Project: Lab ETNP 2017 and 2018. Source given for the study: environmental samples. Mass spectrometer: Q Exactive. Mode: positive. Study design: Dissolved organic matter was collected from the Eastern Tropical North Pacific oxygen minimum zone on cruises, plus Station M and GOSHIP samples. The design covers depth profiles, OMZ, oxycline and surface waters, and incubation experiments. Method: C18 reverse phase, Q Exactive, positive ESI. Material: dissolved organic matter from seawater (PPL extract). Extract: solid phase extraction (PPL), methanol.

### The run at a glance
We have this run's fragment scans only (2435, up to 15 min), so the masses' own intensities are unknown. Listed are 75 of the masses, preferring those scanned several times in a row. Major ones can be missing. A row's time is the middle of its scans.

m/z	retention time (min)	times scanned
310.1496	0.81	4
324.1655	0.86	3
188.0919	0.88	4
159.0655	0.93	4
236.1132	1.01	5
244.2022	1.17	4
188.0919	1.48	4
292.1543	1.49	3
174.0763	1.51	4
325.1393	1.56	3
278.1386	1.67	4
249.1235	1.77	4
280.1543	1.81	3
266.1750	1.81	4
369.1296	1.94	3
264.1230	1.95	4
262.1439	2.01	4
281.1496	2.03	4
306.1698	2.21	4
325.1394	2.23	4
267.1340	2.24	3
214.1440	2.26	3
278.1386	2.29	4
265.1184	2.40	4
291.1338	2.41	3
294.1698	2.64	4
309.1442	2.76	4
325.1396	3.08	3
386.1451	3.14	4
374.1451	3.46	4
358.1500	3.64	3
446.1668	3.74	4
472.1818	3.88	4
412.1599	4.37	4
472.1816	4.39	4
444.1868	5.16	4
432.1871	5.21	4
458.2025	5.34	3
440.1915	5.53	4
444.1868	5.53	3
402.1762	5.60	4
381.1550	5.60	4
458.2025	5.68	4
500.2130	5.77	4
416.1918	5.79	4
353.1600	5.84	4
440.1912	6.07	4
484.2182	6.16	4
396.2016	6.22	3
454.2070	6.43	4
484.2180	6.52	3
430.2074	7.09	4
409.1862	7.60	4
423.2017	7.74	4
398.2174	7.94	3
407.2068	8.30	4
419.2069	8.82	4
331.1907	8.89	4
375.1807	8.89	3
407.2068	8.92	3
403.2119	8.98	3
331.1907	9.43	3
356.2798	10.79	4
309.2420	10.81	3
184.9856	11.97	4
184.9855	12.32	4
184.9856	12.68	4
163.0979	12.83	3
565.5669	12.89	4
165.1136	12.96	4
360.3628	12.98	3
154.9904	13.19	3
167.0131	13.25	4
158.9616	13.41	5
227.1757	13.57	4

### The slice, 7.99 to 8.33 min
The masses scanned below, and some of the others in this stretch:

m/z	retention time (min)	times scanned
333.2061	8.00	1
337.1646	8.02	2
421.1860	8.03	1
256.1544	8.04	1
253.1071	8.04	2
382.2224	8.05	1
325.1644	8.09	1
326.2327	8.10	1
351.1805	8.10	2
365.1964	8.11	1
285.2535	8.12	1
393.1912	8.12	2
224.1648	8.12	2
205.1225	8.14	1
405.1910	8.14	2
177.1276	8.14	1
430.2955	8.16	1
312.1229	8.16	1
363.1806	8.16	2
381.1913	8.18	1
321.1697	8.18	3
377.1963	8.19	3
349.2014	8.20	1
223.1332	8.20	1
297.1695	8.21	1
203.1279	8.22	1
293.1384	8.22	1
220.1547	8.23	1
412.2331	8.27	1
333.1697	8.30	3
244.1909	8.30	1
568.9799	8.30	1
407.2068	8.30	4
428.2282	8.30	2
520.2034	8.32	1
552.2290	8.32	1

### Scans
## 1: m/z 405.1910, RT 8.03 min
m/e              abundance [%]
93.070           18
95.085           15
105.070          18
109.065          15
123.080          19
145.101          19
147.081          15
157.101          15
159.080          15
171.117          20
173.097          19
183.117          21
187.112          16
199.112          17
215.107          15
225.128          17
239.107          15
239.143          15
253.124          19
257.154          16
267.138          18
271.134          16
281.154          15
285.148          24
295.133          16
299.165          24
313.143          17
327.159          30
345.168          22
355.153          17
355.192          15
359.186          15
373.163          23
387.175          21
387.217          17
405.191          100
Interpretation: Mass differences fit CH4O to 373.163, CH2O2 to 359.186, C6H12O6 to 225.128. Ion C22H29O7+, likely [M+H]+ of C22H28O7; structure open. (p = 0.83)

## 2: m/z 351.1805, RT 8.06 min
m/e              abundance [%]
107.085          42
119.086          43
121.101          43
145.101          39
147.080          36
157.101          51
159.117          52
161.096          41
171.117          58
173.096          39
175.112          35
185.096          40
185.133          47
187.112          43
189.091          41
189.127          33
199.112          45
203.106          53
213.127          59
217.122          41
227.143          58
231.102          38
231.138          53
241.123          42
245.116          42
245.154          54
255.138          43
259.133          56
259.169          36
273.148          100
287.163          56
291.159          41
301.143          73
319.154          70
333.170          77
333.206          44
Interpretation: Composition C19H27O6+; not identified further. (p = 1.00)

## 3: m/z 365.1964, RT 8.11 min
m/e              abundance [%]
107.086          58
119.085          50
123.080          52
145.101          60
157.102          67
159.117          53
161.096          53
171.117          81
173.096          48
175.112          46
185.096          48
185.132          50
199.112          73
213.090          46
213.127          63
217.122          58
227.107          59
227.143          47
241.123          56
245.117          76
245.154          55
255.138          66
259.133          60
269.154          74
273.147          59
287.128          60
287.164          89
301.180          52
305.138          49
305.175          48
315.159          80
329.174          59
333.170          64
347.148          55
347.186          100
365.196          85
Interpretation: Composition C20H29O6+; not identified further. (p = 1.00)

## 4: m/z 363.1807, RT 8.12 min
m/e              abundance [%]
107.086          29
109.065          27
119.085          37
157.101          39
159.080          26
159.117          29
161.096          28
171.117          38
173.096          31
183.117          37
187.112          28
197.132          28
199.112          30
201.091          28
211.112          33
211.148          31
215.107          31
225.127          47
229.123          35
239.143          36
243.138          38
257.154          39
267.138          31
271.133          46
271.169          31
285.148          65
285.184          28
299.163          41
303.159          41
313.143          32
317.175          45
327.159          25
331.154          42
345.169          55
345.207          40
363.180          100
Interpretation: Composition C20H27O6+; not identified further. (p = 1.00)

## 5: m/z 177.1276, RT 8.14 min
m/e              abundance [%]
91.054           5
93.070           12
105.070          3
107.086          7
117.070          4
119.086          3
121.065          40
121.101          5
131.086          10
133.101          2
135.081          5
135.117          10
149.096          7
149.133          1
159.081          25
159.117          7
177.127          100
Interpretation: Assigned ions: 159.117 C12H15+, 135.117 C10H15+, 131.086 C10H11+, 121.065 C8H9O+, 107.086 C8H11+, 93.070 C7H9+. Composition C12H17O+; not identified further. (p = 1.00)

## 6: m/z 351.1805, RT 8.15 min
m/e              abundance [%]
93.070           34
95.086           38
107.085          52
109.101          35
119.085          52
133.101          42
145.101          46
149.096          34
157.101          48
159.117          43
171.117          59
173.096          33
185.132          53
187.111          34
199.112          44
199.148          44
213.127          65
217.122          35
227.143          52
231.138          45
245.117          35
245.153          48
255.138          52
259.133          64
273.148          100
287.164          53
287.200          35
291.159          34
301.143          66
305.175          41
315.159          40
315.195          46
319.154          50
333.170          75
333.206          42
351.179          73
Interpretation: Ion C19H27O6+, likely [M+H]+ of C19H26O6; structure open. (p = 0.88)

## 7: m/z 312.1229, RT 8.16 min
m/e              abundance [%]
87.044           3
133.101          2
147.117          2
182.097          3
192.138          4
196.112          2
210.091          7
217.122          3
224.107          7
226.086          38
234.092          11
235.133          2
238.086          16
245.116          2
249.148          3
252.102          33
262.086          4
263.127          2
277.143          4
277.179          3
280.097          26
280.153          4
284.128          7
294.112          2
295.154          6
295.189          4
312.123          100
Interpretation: Fragments: 280.097 C17H14NO3+, 252.102 C16H14NO2+, 238.086 C15H12NO2+, 234.092 C16H12NO+, 226.086 C14H12NO2+, 210.091 C14H12NO+. Tentative composition C18H18NO4+. (p = 0.89)

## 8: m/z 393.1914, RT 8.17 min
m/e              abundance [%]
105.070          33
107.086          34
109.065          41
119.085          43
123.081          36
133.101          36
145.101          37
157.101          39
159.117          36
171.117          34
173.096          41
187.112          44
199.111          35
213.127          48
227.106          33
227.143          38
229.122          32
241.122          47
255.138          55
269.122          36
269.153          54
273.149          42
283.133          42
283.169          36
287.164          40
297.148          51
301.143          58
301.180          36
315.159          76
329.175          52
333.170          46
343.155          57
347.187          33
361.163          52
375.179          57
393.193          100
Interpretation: Mass differences fit CH2O2 to 347.187, C2H4O2 to 333.170, CH2O2 + H2O to 329.175, C6H12O6 to 213.127. Assigned product ions: 375.179 C21H27O6+, 343.155 C20H23O5+, 315.159 C19H23O4+, 301.143 C18H21O4+, 269.153 C18H21O2+, 255.138 C17H19O2+. Ion C21H29O7+, likely [M+H]+ of C21H28O7; structure open. (p = 0.76)

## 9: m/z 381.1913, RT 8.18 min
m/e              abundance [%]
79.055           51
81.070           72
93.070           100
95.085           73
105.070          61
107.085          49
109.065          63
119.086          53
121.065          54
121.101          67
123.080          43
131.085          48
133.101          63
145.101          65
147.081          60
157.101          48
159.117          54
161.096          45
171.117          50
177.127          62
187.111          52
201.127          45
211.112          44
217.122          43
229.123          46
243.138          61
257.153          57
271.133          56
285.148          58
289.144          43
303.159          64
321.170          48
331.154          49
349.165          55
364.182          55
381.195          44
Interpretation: Ion C20H29O7+, likely [M+H]+ of C20H28O7; structure open. (p = 0.93)

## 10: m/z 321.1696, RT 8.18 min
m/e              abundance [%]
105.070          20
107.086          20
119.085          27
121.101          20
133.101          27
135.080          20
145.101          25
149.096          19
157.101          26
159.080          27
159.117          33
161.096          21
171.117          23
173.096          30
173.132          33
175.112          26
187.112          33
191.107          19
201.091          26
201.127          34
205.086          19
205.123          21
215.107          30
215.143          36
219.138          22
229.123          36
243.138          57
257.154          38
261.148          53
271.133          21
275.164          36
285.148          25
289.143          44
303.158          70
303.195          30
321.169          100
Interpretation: Assigned ions: 303.158 C18H23O4+, 243.138 C16H19O2+. Composition C18H25O5+; not identified further. (p = 1.00)

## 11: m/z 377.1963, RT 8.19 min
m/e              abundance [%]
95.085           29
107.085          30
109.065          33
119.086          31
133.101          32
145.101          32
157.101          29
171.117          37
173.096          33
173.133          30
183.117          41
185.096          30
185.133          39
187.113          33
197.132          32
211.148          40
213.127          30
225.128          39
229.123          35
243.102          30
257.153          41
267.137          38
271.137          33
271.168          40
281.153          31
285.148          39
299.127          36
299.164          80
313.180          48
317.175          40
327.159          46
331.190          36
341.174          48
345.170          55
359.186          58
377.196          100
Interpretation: Fragment formulas: 359.186 C21H27O5+, 299.164 C19H23O3+. Composition C21H29O6+; not identified further. (p = 1.00)

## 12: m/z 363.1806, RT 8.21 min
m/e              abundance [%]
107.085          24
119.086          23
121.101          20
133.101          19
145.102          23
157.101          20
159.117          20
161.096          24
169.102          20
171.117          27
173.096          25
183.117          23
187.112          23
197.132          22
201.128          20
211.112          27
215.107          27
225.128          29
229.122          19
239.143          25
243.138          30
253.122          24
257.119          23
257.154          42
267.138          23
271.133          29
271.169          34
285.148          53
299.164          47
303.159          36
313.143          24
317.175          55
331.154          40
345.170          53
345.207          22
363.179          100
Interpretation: Assigned ions: 345.170 C20H25O5+, 331.154 C19H23O5+, 317.175 C19H25O4+, 299.164 C19H23O3+, 285.148 C18H21O3+, 257.154 C17H21O2+. Composition C20H27O6+; not identified further. (p = 1.00)

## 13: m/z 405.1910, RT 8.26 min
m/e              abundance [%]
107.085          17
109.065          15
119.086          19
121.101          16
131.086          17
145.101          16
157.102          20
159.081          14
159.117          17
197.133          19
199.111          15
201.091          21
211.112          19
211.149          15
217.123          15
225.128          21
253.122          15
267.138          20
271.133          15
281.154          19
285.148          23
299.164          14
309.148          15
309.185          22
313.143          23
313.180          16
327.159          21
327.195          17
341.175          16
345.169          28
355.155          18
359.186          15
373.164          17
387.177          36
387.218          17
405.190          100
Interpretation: Mass differences fit CH4O to 373.164, C2H4O2 to 345.169, CH2O2 + H2O to 341.175, C6H12O6 to 225.128. Fragment formulas: 345.169 C20H25O5+, 313.143 C19H21O4+, 309.185 C21H25O2+, 285.148 C18H21O3+. Ion C22H29O7+, likely [M+H]+ of C22H28O7; structure open. (p = 0.83)

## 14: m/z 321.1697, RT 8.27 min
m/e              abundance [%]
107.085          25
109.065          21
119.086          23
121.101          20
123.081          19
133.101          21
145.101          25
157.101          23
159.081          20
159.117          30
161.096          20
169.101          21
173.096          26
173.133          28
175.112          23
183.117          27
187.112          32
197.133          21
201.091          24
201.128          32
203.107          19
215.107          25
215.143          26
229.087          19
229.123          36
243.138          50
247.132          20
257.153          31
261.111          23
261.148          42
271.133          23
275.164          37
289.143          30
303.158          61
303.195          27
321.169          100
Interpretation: Assigned product ions: 303.158 C18H23O4+, 261.148 C16H21O3+, 243.138 C16H19O2+. Composition C18H25O5+; not identified further. (p = 1.00)

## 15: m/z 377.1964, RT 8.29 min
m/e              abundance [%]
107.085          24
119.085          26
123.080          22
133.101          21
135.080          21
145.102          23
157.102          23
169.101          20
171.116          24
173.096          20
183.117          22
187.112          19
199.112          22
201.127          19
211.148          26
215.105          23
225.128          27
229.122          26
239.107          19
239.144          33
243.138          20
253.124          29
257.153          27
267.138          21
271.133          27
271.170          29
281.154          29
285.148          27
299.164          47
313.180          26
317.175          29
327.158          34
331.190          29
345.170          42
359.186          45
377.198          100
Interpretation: Assigned product ions: 359.186 C21H27O5+, 299.164 C19H23O3+. Composition C21H29O6+; not identified further. (p = 1.00)

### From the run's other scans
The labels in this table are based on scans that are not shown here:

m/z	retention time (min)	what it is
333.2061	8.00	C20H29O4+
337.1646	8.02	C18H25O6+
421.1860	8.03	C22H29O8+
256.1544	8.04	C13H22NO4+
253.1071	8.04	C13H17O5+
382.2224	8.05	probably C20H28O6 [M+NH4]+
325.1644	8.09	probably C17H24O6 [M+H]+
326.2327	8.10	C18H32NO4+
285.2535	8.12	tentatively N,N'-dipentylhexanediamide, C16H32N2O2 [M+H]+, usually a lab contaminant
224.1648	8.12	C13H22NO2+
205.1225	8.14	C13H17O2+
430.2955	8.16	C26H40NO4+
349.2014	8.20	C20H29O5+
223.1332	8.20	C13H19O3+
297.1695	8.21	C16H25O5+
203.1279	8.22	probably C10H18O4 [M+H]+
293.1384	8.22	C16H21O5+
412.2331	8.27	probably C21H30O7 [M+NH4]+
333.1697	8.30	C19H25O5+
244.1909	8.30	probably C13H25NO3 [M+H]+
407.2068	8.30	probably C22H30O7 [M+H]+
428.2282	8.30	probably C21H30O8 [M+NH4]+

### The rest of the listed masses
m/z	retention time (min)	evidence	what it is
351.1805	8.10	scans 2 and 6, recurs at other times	probably C19H26O6 [M+H]+ (perhaps background, or a peak's tail)
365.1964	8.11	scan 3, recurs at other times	C20H29O6+ (perhaps background, or a peak's tail)
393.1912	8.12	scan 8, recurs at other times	probably C21H28O7 [M+H]+ (perhaps background, or a peak's tail)
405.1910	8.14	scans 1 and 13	probably C22H28O7 [M+H]+
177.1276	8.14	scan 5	C12H17O+
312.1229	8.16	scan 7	tentatively C18H18NO4+
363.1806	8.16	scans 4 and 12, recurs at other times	C20H27O6+ (perhaps background, or a peak's tail)
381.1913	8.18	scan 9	probably C20H28O7 [M+H]+
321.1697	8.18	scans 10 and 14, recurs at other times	C18H25O5+ (perhaps background, or a peak's tail)
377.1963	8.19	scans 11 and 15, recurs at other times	C21H29O6+ (perhaps background, or a peak's tail)
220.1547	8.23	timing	probably [M+NH4]+ of the molecule that gives 203.1279 (C10H18O4)
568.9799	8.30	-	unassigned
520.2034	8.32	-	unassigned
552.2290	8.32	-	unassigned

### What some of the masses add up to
- At 8.22 min, 2 masses probably come from one molecule, C10H18O4: 203.1279 [M+H]+ and 220.1547 [M+NH4]+.